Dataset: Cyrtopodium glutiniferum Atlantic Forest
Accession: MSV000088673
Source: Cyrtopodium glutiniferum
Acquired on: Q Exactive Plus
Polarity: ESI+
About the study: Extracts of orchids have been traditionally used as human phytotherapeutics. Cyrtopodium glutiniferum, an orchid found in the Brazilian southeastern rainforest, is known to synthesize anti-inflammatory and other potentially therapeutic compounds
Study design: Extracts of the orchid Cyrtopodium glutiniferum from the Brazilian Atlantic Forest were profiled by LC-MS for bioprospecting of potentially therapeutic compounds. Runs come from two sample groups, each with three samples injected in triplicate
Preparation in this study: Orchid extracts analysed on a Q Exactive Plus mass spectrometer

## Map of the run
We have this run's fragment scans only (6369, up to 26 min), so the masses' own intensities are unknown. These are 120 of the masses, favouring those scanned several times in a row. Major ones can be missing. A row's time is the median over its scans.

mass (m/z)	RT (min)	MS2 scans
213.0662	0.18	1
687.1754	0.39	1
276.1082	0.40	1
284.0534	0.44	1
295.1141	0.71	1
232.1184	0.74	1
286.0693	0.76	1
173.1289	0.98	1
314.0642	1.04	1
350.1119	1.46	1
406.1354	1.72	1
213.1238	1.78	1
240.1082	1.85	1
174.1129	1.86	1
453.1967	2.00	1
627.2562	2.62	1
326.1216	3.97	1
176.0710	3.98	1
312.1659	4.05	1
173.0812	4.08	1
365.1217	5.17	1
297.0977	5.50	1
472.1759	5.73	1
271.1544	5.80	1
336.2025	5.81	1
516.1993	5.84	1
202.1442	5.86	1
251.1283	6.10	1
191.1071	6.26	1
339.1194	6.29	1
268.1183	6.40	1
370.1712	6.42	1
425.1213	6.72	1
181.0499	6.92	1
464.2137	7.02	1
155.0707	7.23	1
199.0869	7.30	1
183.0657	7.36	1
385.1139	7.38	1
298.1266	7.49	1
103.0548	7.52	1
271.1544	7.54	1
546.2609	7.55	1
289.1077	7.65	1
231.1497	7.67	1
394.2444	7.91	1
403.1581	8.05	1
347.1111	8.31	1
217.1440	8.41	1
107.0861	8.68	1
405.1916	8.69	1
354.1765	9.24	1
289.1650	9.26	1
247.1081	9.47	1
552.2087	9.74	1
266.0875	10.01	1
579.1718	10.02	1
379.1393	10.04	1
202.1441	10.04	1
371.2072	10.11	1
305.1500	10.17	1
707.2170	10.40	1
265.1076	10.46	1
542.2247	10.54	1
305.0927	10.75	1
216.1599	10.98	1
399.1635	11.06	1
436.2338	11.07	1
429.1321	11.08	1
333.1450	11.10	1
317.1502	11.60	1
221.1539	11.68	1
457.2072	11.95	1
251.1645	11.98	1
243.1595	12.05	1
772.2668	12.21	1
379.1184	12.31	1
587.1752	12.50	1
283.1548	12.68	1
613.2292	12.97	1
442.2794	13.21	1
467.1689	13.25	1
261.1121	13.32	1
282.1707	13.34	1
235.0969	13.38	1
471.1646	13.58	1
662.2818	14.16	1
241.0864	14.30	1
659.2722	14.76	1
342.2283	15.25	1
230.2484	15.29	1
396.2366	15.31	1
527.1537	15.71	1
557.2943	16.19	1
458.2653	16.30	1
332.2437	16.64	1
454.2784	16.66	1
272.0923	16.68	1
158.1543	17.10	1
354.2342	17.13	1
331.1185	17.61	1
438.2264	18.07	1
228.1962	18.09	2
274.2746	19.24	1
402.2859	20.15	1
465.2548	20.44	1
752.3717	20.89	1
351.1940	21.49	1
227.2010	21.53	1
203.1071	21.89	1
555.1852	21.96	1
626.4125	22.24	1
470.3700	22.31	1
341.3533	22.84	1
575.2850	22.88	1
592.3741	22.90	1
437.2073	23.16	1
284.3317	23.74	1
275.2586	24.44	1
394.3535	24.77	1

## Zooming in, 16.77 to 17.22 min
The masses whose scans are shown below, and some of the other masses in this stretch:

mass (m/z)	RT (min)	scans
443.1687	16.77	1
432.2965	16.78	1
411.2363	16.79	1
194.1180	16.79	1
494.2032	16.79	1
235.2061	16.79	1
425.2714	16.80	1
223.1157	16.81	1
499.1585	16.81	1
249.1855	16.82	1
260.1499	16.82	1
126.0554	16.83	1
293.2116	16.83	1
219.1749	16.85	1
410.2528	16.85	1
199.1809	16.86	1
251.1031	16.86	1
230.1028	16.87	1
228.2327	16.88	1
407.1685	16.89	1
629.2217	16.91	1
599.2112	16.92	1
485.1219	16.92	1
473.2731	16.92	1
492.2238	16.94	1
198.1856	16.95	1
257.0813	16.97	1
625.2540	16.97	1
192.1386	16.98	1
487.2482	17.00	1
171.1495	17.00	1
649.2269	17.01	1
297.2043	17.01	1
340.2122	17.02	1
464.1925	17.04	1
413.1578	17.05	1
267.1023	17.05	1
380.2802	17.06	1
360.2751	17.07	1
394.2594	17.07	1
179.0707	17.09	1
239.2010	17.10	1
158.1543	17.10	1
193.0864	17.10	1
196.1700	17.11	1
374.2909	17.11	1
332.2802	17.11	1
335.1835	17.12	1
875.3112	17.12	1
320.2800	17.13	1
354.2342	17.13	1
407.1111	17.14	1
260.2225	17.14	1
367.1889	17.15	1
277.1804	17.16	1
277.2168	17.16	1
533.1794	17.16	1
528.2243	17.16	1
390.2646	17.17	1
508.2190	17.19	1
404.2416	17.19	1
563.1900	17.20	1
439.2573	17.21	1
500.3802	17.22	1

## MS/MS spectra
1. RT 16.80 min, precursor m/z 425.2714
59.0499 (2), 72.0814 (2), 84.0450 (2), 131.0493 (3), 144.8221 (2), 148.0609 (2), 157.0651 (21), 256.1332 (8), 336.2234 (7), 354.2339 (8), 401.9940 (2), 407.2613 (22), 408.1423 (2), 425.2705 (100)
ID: Mass differences fit H2O to 407.2613. Small ions: 148.0609 C5H10NO4+, 84.0450 C4H6NO+, 72.0814 C4H10N+, 59.0499 C3H7O+.

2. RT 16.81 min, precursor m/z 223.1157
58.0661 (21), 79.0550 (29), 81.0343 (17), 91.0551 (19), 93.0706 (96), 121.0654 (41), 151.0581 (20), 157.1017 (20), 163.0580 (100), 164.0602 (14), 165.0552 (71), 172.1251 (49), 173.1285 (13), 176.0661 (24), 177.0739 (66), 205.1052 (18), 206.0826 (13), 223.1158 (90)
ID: C13H19OS+; most likely C13H18OS as [M+H]+. No structure assigned.
Peak assignments:
223.1158: precursor
205.1052: C13H17S+ (H2O lost)
177.0739: C11H13S+ (C2H6O lost)
176.0661: C11H12S+•
172.1251: C13H16+•
163.0580: C10H11S+ (C3H8O lost)
157.1017: C12H13+
151.0581: C9H11S+ (C4H8O lost)
121.0654: C8H9O+
93.0706: C7H9+
91.0551: C7H7+
81.0343: C5H5O+
79.0550: C6H7+

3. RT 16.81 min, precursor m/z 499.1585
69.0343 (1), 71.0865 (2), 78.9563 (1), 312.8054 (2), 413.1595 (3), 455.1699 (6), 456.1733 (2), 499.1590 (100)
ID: Ion formula probably C24H28NaO10+.
Peak assignments:
499.1590: precursor
455.1699: C23H28NaO8+ (CO2 lost)
413.1595: C21H26NaO7+ (C3H2O3 lost)
71.0865: C5H11+
69.0343: C4H5O+

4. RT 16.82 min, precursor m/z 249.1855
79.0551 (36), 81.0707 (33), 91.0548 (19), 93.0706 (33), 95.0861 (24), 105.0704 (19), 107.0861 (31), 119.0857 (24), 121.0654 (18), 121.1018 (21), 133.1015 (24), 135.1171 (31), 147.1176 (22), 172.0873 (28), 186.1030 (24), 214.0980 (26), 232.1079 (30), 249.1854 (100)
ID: Ion formula C16H25O2+; adduct and structure open.
Peak assignments:
249.1854: precursor
147.1176: C11H15+
135.1171: C10H15+
133.1015: C10H13+
121.1018: C9H13+
121.0654: C8H9O+
119.0857: C9H11+
107.0861: C8H11+
105.0704: C8H9+
95.0861: C7H11+
93.0706: C7H9+
91.0548: C7H7+
81.0707: C6H9+
79.0551: C6H7+

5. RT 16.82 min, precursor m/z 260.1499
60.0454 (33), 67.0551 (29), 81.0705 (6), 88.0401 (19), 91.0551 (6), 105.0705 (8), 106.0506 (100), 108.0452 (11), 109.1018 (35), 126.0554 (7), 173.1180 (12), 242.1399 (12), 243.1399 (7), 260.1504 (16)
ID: C12H22NO5+; most likely C12H21NO5 as [M+H]+. No structure assigned.
Peak assignments:
260.1504: precursor
242.1399: C12H20NO4+ (H2O lost)
173.1180: C9H17O3+ (C3H5NO2 lost)
126.0554: C6H8NO2+
109.1018: C8H13+
108.0452: C6H6NO+
106.0506: C3H8NO3+
105.0705: C8H9+
91.0551: C7H7+
88.0401: C3H6NO2+
81.0705: C6H9+
67.0551: C5H7+
60.0454: C2H6NO+

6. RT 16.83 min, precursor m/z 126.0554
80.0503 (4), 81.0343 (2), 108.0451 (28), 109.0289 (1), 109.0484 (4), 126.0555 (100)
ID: Ion formula C6H8NO2+; adduct and structure open.
Peak assignments:
126.0555: precursor
109.0289: C6H5O2+ (NH3 lost)
108.0451: C6H6NO+ (H2O lost)
81.0343: C5H5O+ (CH3NO lost)
80.0503: C5H6N+ (CH2O2 lost)

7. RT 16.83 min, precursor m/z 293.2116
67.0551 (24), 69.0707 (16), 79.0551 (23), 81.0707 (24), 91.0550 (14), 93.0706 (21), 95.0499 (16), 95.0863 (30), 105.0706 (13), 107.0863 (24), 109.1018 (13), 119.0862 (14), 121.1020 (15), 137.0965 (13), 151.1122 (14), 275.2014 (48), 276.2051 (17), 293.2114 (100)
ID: Ion formula C18H29O3+; adduct and structure open. Class: Fatty Acyls.
Peak assignments:
293.2114: precursor
275.2014: C18H27O2+ (H2O lost)
151.1122: C10H15O+
137.0965: C9H13O+
121.1020: C9H13+
119.0862: C9H11+
109.1018: C8H13+
107.0863: C8H11+
105.0706: C8H9+
95.0863: C7H11+
95.0499: C6H7O+
93.0706: C7H9+
91.0550: C7H7+
81.0707: C6H9+
79.0551: C6H7+
69.0707: C5H9+
67.0551: C5H7+

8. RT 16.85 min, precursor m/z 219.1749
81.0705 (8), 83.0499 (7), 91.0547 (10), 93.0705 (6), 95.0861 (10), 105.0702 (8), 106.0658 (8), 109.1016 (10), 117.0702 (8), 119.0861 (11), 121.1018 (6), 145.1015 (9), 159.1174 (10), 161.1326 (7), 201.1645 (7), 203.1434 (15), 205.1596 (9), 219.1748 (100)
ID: Ion formula C15H23O+; adduct and structure open.
Peak assignments:
219.1748: precursor
205.1596: C14H21O+ (CH2 lost)
203.1434: C14H19O+ (CH4 lost)
201.1645: C15H21+ (H2O lost)
161.1326: C12H17+ (C3H6O lost)
159.1174: C12H15+ (C3H8O lost)
145.1015: C11H13+ (C4H10O lost)
121.1018: C9H13+ (C6H10O lost)
119.0861: C9H11+
117.0702: C9H9+
109.1016: C8H13+
105.0702: C8H9+
95.0861: C7H11+
93.0705: C7H9+
91.0547: C7H7+
83.0499: C5H7O+
81.0705: C6H9+

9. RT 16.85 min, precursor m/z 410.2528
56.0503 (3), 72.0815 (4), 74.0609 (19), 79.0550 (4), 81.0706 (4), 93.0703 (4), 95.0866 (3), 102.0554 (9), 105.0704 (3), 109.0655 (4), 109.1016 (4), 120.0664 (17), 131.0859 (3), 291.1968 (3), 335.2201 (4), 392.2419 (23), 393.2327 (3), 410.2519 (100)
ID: Candidate ion formulas, none certain: C20H37NNaO6+ 0.50. The first would be C20H37NO6 as [M+Na]+. If C20H37NNaO6+: peaks explained: 392.2419 C20H35NNaO5+, 335.2201 C18H32NaO4+, 291.1968 C18H27O3+, 131.0859 C10H11+, 120.0664 C4H10NO3+, 109.1016 C8H13+, 109.0655 C7H9O+, 105.0704 C8H9+, 102.0554 C4H8NO2+, 95.0866 C7H11+, 93.0703 C7H9+, 81.0706 C6H9+, 79.0550 C6H7+, 74.0609 C3H8NO+, 72.0815 C4H10N+, 56.0503 C3H6N+.

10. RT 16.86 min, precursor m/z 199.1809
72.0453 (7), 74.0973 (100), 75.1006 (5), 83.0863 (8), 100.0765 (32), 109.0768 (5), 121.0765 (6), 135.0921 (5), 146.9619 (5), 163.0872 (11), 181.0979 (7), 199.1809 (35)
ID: C11H23N2O+; most likely C11H22N2O as [M+H]+. No structure assigned. Class: Organic carbonic acids and derivatives.
Candidates for C11H22N2O [M+H]+, with the chance of each:
3-cyclohexyl-1,1-diethylurea, CCN(CC)C(=O)NC1CCCCC1, p=0.17
3-(cyclopentylmethyl)-1,1-diethylurea, CCN(CC)C(=O)NCC1CCCC1, p=0.05
other, p=0.78
Peak assignments:
199.1809: precursor
109.0768: C6H9N2+
100.0765: C5H10NO+ (C6H13N lost)
83.0863: C6H11+
74.0973: C4H12N+
72.0453: C3H6NO+

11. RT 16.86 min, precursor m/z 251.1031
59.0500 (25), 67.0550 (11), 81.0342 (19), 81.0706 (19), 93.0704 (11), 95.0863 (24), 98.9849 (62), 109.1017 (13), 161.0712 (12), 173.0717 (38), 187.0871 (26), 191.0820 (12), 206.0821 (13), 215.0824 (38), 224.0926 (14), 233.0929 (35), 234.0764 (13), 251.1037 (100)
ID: Ion formula probably C12H15N2O4+.
Candidates for C12H14N2O4 [M+H]+, with the chance of each:
2-(furan-2-yl)-5-(2S,3S,4-trihydroxybutyl)pyrazine, OCC(O)C(O)Cc1cnc(-c2ccco2)cn1, p=0.10
2-(furan-2-yl)-6-(2S,3S,4-trihydroxybutyl)pyrazine, OCC(O)C(O)Cc1cncc(-c2ccco2)n1, p=0.10
other, p=0.80
Peak assignments:
251.1037: precursor
234.0764: C12H12NO4+ (NH3 lost)
233.0929: C12H13N2O3+ (H2O lost)
224.0926: C11H14NO4+ (HCN lost)
215.0824: C12H11N2O2+ (2 H2O lost)
206.0821: C11H12NO3+ (CH3NO lost)
191.0820: C10H11N2O2+ (C2H4O2 lost)
187.0871: C11H11N2O+ (CH2O2 + H2O lost)
173.0717: C10H9N2O+ (C2H6O3 lost)
161.0712: C9H9N2O+ (C3H6O3 lost)
109.1017: C8H13+
95.0863: C7H11+
93.0704: C7H9+
81.0706: C6H9+
81.0342: C5H5O+
67.0550: C5H7+
59.0500: C3H7O+

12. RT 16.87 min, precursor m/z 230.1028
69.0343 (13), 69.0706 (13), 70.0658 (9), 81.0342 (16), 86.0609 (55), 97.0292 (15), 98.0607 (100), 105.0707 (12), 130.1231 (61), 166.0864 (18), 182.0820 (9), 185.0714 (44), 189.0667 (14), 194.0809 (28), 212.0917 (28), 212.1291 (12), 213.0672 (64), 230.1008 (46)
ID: Ion formula C10H16NO5+; adduct and structure open.
Peak assignments:
230.1008: precursor
182.0820: C9H12NO3+ (CH4O2 lost)
166.0864: C9H12NO2+ (CH2O2 + H2O lost)
130.1231: C7H16NO+ (C3O4 lost)
105.0707: C8H9+
98.0607: C5H8NO+
97.0292: C5H5O2+
86.0609: C4H8NO+
81.0342: C5H5O+
70.0658: C4H8N+
69.0706: C5H9+
69.0343: C4H5O+

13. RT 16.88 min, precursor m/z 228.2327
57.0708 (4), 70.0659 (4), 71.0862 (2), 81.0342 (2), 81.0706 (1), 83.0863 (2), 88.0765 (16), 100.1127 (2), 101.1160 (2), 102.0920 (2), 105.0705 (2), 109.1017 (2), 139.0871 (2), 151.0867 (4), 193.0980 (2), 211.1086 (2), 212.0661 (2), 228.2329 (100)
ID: C14H30NO+; most likely C14H29NO as [M+H]+. No structure assigned.
Peak assignments:
228.2329: precursor
109.1017: C8H13+
102.0920: C5H12NO+
100.1127: C6H14N+
88.0765: C4H10NO+
83.0863: C6H11+
81.0706: C6H9+
71.0862: C5H11+
70.0659: C4H8N+
57.0708: C4H9+

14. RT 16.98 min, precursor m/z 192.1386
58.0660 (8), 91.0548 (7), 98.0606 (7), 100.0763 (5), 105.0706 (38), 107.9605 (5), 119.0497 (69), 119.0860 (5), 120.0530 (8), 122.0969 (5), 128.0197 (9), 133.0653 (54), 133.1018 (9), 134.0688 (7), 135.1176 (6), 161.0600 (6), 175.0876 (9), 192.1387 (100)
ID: Ion formula C12H18NO+; adduct and structure open.
Peak assignments:
192.1387: precursor
135.1176: C10H15+ (C2H3NO lost)
133.1018: C10H13+ (C2H5NO lost)
133.0653: C9H9O+ (C3H9N lost)
122.0969: C8H12N+ (C4H6O lost)
119.0860: C9H11+ (C3H7NO lost)
119.0497: C8H7O+ (C4H11N lost)
105.0706: C8H9+ (C4H9NO lost)
100.0763: C5H10NO+ (C7H8 lost)
98.0606: C5H8NO+ (C7H10 lost)
91.0548: C7H7+
58.0660: C3H8N+

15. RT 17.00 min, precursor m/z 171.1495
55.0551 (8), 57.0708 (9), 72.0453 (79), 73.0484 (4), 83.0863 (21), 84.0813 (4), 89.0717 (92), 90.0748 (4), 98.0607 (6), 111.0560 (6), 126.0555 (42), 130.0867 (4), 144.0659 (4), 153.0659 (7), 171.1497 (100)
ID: C9H19N2O+; most likely C9H18N2O as [M+H]+. No structure assigned.
Candidates for C9H18N2O [M+H]+, with the chance of each:
3-Cyclohexyl-1,1-dimethylurea, CN(C)C(=O)NC1CCCCC1, p=0.20
other, p=0.80
Peak assignments:
171.1497: precursor
98.0607: C5H8NO+ (C4H11N lost)
89.0717: C3H9N2O+ (C6H10 lost)
84.0813: C5H10N+ (C4H9NO lost)
83.0863: C6H11+ (C3H8N2O lost)
72.0453: C3H6NO+ (C6H13N lost)
57.0708: C4H9+
55.0551: C4H7+

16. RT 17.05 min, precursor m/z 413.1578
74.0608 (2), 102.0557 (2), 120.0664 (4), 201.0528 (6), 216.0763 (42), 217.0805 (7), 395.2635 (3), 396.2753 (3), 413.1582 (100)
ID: C21H26NaO7+; most likely C21H26O7 as [M+Na]+. No structure assigned.
Candidates for C21H26O7 [M+Na]+, with the chance of each:
C=CCc1cc(OC)c(OC(CO)C(O)c2ccc(O)c(OC)c2)c(OC)c1 (in silico), p=0.07
C=CCc1cc(OC)c(OC(C)C(O)c2cc(O)c(O)c(OC)c2)c(OC)c1 (in silico), p=0.06
other, p=0.87
Peak assignments:
413.1582: precursor
216.0763: C11H13NaO3+•
201.0528: C10H10NaO3+

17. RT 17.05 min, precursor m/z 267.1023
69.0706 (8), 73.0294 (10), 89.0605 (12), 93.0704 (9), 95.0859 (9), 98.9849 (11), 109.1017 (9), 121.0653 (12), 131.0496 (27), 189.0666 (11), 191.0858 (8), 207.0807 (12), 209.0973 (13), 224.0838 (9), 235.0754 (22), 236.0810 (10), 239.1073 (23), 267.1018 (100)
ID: Ion formula C17H15O3+; adduct and structure open.
Peak assignments:
267.1018: precursor
239.1073: C16H15O2+ (CO lost)
224.0838: C15H12O2+•
209.0973: C15H13O+ (C2H2O2 lost)
207.0807: C15H11O+ (C2H4O2 lost)
191.0858: C15H11+ (C2H4O3 lost)
131.0496: C9H7O+
121.0653: C8H9O+
93.0704: C7H9+
73.0294: C3H5O2+
69.0706: C5H9+

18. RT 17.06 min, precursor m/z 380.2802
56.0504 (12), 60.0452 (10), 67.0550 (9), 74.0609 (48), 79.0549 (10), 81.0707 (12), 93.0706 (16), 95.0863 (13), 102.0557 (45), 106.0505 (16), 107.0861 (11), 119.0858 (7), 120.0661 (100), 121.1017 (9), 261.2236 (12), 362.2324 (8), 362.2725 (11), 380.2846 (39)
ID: C22H38NO4+; most likely C22H37NO4 as [M+H]+. No structure assigned.
Peak assignments:
380.2846: precursor
261.2236: C18H29O+
121.1017: C9H13+
120.0661: C4H10NO3+
119.0858: C9H11+
107.0861: C8H11+
106.0505: C3H8NO3+
102.0557: C4H8NO2+
95.0863: C7H11+
93.0706: C7H9+
81.0707: C6H9+
79.0549: C6H7+
74.0609: C3H8NO+
67.0550: C5H7+
60.0452: C2H6NO+
56.0504: C3H6N+

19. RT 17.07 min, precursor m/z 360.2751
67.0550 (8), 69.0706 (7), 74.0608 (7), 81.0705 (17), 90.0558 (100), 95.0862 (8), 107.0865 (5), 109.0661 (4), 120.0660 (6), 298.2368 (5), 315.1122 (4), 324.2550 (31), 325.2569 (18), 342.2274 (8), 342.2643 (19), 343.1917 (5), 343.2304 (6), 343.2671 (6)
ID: C19H38NO5+; most likely C19H37NO5 as [M+H]+. No structure assigned.
Peak assignments:
324.2550: C19H34NO3+ (2 H2O lost)
120.0660: C4H10NO3+
109.0661: C7H9O+
107.0865: C8H11+
95.0862: C7H11+
90.0558: C3H8NO2+
81.0705: C6H9+
74.0608: C3H8NO+
69.0706: C5H9+
67.0550: C5H7+

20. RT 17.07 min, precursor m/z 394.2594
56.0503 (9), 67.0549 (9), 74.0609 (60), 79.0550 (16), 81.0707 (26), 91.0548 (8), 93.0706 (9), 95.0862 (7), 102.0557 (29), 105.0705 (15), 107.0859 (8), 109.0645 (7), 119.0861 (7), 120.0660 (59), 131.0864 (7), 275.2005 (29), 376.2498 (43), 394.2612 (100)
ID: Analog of FA 18:3 amide of threonine; mass difference +13.9793, +O -H2. Ion C22H36NO5+, neutral C22H35NO5. The scaffold is a hypothesis.
Peak assignments:
394.2612: precursor
376.2498: C22H34NO4+ (H2O lost)
131.0864: C10H11+
120.0660: C4H10NO3+
119.0861: C9H11+
109.0645: C7H9O+
107.0859: C8H11+
105.0705: C8H9+
102.0557: C4H8NO2+
95.0862: C7H11+
93.0706: C7H9+
91.0548: C7H7+
81.0707: C6H9+
79.0550: C6H7+
74.0609: C3H8NO+
67.0549: C5H7+
56.0503: C3H6N+

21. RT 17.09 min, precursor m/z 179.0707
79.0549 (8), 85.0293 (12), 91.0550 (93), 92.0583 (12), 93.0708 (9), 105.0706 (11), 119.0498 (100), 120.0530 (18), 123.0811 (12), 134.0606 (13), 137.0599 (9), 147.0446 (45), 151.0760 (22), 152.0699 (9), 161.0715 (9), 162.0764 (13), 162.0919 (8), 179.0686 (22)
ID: Ion formula C10H11O3+; adduct and structure open.
Peak assignments:
151.0760: C9H11O2+ (CO lost)
147.0446: C9H7O2+ (CH4O lost)
137.0599: C8H9O2+ (C2H2O lost)
123.0811: C8H11O+ (C2O2 lost)
119.0498: C8H7O+ (C2H4O2 lost)
105.0706: C8H9+ (C2H2O3 lost)
93.0708: C7H9+ (C3H2O3 lost)
91.0550: C7H7+ (C3H4O3 lost)
85.0293: C4H5O2+ (C6H6O lost)
79.0549: C6H7+

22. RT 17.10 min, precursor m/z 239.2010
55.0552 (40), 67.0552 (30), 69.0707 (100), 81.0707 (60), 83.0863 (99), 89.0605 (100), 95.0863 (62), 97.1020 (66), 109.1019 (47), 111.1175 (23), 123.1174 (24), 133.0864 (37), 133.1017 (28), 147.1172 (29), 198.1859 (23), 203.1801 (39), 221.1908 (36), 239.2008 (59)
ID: Ion formula C15H27O2+; adduct and structure open.
Peak assignments:
239.2008: precursor
221.1908: C15H25O+ (H2O lost)
203.1801: C15H23+ (2 H2O lost)
123.1174: C9H15+
111.1175: C8H15+
109.1019: C8H13+
97.1020: C7H13+
95.0863: C7H11+
83.0863: C6H11+
81.0707: C6H9+
69.0707: C5H9+
67.0552: C5H7+
55.0552: C4H7+

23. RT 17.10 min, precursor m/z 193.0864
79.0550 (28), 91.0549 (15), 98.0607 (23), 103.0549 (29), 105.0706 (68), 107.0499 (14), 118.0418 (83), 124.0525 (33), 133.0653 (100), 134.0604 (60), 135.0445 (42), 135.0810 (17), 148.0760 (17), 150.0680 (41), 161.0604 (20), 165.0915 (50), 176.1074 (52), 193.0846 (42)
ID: Ion formula C11H13O3+; adduct and structure open.
Peak assignments:
165.0915: C10H13O2+ (CO lost)
161.0604: C10H9O2+ (CH4O lost)
150.0680: C9H10O2+•
135.0810: C9H11O+ (C2H2O2 lost)
135.0445: C8H7O2+ (C3H6O lost)
133.0653: C9H9O+ (C2H4O2 lost)
124.0525: C7H8O2+•
118.0418: C8H6O+•
107.0499: C7H7O+ (C4H6O2 lost)
105.0706: C8H9+ (C3H4O3 lost)
103.0549: C8H7+ (C3H6O3 lost)
91.0549: C7H7+
79.0550: C6H7+

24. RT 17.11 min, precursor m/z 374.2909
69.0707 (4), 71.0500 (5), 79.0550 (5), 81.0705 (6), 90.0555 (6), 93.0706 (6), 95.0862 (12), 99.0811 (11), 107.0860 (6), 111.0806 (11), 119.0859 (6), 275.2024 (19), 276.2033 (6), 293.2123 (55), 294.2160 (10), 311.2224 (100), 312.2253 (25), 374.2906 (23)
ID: Ion formula C20H40NO5+; adduct and structure open.
Peak assignments:
374.2906: precursor
311.2224: C18H31O4+
293.2123: C18H29O3+
275.2024: C18H27O2+
119.0859: C9H11+
111.0806: C7H11O+
107.0860: C8H11+
99.0811: C6H11O+
95.0862: C7H11+
93.0706: C7H9+
81.0705: C6H9+
79.0550: C6H7+
71.0500: C4H7O+
69.0707: C5H9+

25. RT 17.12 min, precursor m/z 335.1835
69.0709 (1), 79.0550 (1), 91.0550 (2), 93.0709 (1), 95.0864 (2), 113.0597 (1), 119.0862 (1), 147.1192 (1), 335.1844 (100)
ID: Ion formula C17H28NaO5+; adduct and structure open. This ion alone may not settle the call.
Peak assignments:
335.1844: precursor
119.0862: C9H11+
113.0597: C6H9O2+
95.0864: C7H11+
93.0709: C7H9+
91.0550: C7H7+
79.0550: C6H7+
69.0709: C5H9+

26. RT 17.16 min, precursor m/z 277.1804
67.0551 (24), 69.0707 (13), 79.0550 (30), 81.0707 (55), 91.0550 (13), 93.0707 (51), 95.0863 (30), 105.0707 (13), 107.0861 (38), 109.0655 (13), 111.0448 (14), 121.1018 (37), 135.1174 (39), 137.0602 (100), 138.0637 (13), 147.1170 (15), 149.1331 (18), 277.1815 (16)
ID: Ion formula C17H25O3+; adduct and structure open.
Candidates for C17H24O3 [M+H]+, with the chance of each:
shogaol, CCCCCC=CC(=O)CCc1ccc(O)c(OC)c1, p=0.31
other, p=0.69
Peak assignments:
277.1815: precursor
149.1331: C11H17+
147.1170: C11H15+
137.0602: C8H9O2+
135.1174: C10H15+
121.1018: C9H13+
111.0448: C6H7O2+
109.0655: C7H9O+
107.0861: C8H11+
105.0707: C8H9+
95.0863: C7H11+
93.0707: C7H9+
91.0550: C7H7+
81.0707: C6H9+
79.0550: C6H7+
69.0707: C5H9+
67.0551: C5H7+

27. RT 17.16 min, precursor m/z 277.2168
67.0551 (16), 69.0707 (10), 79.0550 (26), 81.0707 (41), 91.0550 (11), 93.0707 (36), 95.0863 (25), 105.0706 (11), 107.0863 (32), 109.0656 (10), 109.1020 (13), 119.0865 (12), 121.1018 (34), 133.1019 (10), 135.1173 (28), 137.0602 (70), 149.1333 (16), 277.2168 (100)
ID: Ion formula C18H29O2+; adduct and structure open. Class: Fatty Acyls.
Peak assignments:
277.2168: precursor
149.1333: C11H17+
137.0602: C8H9O2+
135.1173: C10H15+
133.1019: C10H13+
121.1018: C9H13+
119.0865: C9H11+
109.1020: C8H13+
109.0656: C7H9O+
107.0863: C8H11+
105.0706: C8H9+
95.0863: C7H11+
93.0707: C7H9+
91.0550: C7H7+
81.0707: C6H9+
79.0550: C6H7+
69.0707: C5H9+
67.0551: C5H7+

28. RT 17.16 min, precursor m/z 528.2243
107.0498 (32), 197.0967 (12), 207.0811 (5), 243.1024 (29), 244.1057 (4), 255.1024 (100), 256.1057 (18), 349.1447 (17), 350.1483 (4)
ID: C28H34NO9+; most likely C28H30O9 as [M+NH4]+. No structure assigned.
Peak assignments:
349.1447: C22H21O4+
255.1024: C16H15O3+
243.1024: C15H15O3+
207.0811: C15H11O+
197.0967: C14H13O+
107.0498: C7H7O+

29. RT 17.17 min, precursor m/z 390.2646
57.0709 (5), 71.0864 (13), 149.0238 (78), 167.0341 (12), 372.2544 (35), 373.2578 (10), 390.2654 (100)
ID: Ion formula C23H36NO4+; adduct and structure open.
Peak assignments:
390.2654: precursor
372.2544: C23H34NO3+ (H2O lost)
167.0341: C8H7O4+
149.0238: C8H5O3+
71.0864: C5H11+
57.0709: C4H9+

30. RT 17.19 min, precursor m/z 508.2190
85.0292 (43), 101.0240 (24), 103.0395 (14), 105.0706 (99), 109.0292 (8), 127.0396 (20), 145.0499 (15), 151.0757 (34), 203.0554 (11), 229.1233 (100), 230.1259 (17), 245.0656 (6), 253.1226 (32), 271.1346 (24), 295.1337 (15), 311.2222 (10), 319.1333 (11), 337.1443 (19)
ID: C25H34NO10+; most likely C25H30O10 as [M+NH4]+. No structure assigned.
Peak assignments:
295.1337: C19H19O3+
271.1346: C17H19O3+
229.1233: C15H17O2+
203.0554: C8H11O6+
151.0757: C9H11O2+
145.0499: C6H9O4+
127.0396: C6H7O3+
109.0292: C6H5O2+
105.0706: C8H9+
103.0395: C4H7O3+
101.0240: C4H5O3+
85.0292: C4H5O2+

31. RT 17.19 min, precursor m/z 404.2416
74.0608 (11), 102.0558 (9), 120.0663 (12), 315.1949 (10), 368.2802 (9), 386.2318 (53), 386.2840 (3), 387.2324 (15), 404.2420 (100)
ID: C21H35NNaO5+; most likely C21H35NO5 as [M+Na]+. No structure assigned.
Peak assignments:
404.2420: precursor
386.2318: C21H33NNaO4+ (H2O lost)
315.1949: C18H28NaO3+ (C3H7NO2 lost)
120.0663: C4H10NO3+
102.0558: C4H8NO2+
74.0608: C3H8NO+

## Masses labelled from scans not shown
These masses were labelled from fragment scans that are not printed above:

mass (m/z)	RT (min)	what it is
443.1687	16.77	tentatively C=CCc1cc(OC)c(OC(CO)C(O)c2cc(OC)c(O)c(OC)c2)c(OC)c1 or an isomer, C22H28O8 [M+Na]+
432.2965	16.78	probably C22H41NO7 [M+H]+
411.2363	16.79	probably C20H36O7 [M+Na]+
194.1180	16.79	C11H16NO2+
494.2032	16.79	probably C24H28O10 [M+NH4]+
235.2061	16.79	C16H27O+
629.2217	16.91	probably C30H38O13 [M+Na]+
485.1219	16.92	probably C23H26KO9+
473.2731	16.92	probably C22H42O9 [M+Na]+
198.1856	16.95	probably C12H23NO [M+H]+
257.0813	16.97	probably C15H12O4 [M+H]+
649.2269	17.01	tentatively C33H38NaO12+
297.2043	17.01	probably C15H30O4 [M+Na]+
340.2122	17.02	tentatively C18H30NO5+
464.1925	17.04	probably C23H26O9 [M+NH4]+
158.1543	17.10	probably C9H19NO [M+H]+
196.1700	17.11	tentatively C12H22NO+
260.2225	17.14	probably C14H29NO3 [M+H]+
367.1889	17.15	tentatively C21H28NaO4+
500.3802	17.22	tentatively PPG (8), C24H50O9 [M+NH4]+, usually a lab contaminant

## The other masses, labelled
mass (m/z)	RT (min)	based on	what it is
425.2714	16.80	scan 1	not assigned
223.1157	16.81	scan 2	probably C13H18OS [M+H]+
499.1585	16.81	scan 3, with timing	probably [M+Na]+ of the molecule that gives 494.2032 (C24H28O10)
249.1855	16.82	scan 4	C16H25O2+
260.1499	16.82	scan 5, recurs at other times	probably C12H21NO5 [M+H]+ (perhaps background, or a peak's tail)
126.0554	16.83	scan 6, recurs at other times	C6H8NO2+ (perhaps background, or a peak's tail)
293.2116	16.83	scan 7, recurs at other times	C18H29O3+ (perhaps background, or a peak's tail)
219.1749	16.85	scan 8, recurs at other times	C15H23O+ (perhaps background, or a peak's tail)
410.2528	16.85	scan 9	not assigned
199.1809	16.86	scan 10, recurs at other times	probably C11H22N2O [M+H]+ (perhaps background, or a peak's tail)
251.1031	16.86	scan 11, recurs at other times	tentatively C12H15N2O4+ (perhaps background, or a peak's tail)
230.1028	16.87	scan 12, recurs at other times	C10H16NO5+ (perhaps background, or a peak's tail)
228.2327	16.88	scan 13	probably C14H29NO [M+H]+
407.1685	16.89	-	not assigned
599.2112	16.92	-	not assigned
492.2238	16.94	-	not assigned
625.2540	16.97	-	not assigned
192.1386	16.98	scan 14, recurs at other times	C12H18NO+ (perhaps background, or a peak's tail)
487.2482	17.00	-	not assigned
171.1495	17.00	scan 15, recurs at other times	probably C9H18N2O [M+H]+ (perhaps background, or a peak's tail)
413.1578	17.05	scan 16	probably C21H26O7 [M+Na]+
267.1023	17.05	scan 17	C17H15O3+
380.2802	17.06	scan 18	probably C22H37NO4 [M+H]+
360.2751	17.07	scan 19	probably C19H37NO5 [M+H]+
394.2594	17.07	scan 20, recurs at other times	C22H36NO5+ (perhaps background, or a peak's tail)
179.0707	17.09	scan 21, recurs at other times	C10H11O3+ (perhaps background, or a peak's tail)
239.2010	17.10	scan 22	C15H27O2+
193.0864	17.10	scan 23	C11H13O3+
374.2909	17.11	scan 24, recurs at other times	C20H40NO5+ (perhaps background, or a peak's tail)
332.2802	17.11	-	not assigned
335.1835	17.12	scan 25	probably C17H28NaO5+
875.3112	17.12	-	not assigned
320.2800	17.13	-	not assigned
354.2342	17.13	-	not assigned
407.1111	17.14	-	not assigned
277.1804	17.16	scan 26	C17H25O3+
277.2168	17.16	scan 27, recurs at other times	C18H29O2+ (perhaps background, or a peak's tail)
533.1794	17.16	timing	probably [M+Na]+ of the molecule that gives 528.2243 (C28H30O9)
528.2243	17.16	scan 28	probably C28H30O9 [M+NH4]+
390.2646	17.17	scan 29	C23H36NO4+
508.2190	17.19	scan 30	probably C25H30O10 [M+NH4]+
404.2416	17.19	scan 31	probably C21H35NO5 [M+Na]+
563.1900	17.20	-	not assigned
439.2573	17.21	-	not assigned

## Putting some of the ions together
- At 16.79 min, 2 masses probably come from one molecule, C24H28O10: 494.2032 [M+NH4]+ and 499.1585 [M+Na]+.
- At 17.16 min, 2 masses probably come from one molecule, C28H30O9: 528.2243 [M+NH4]+ and 533.1794 [M+Na]+.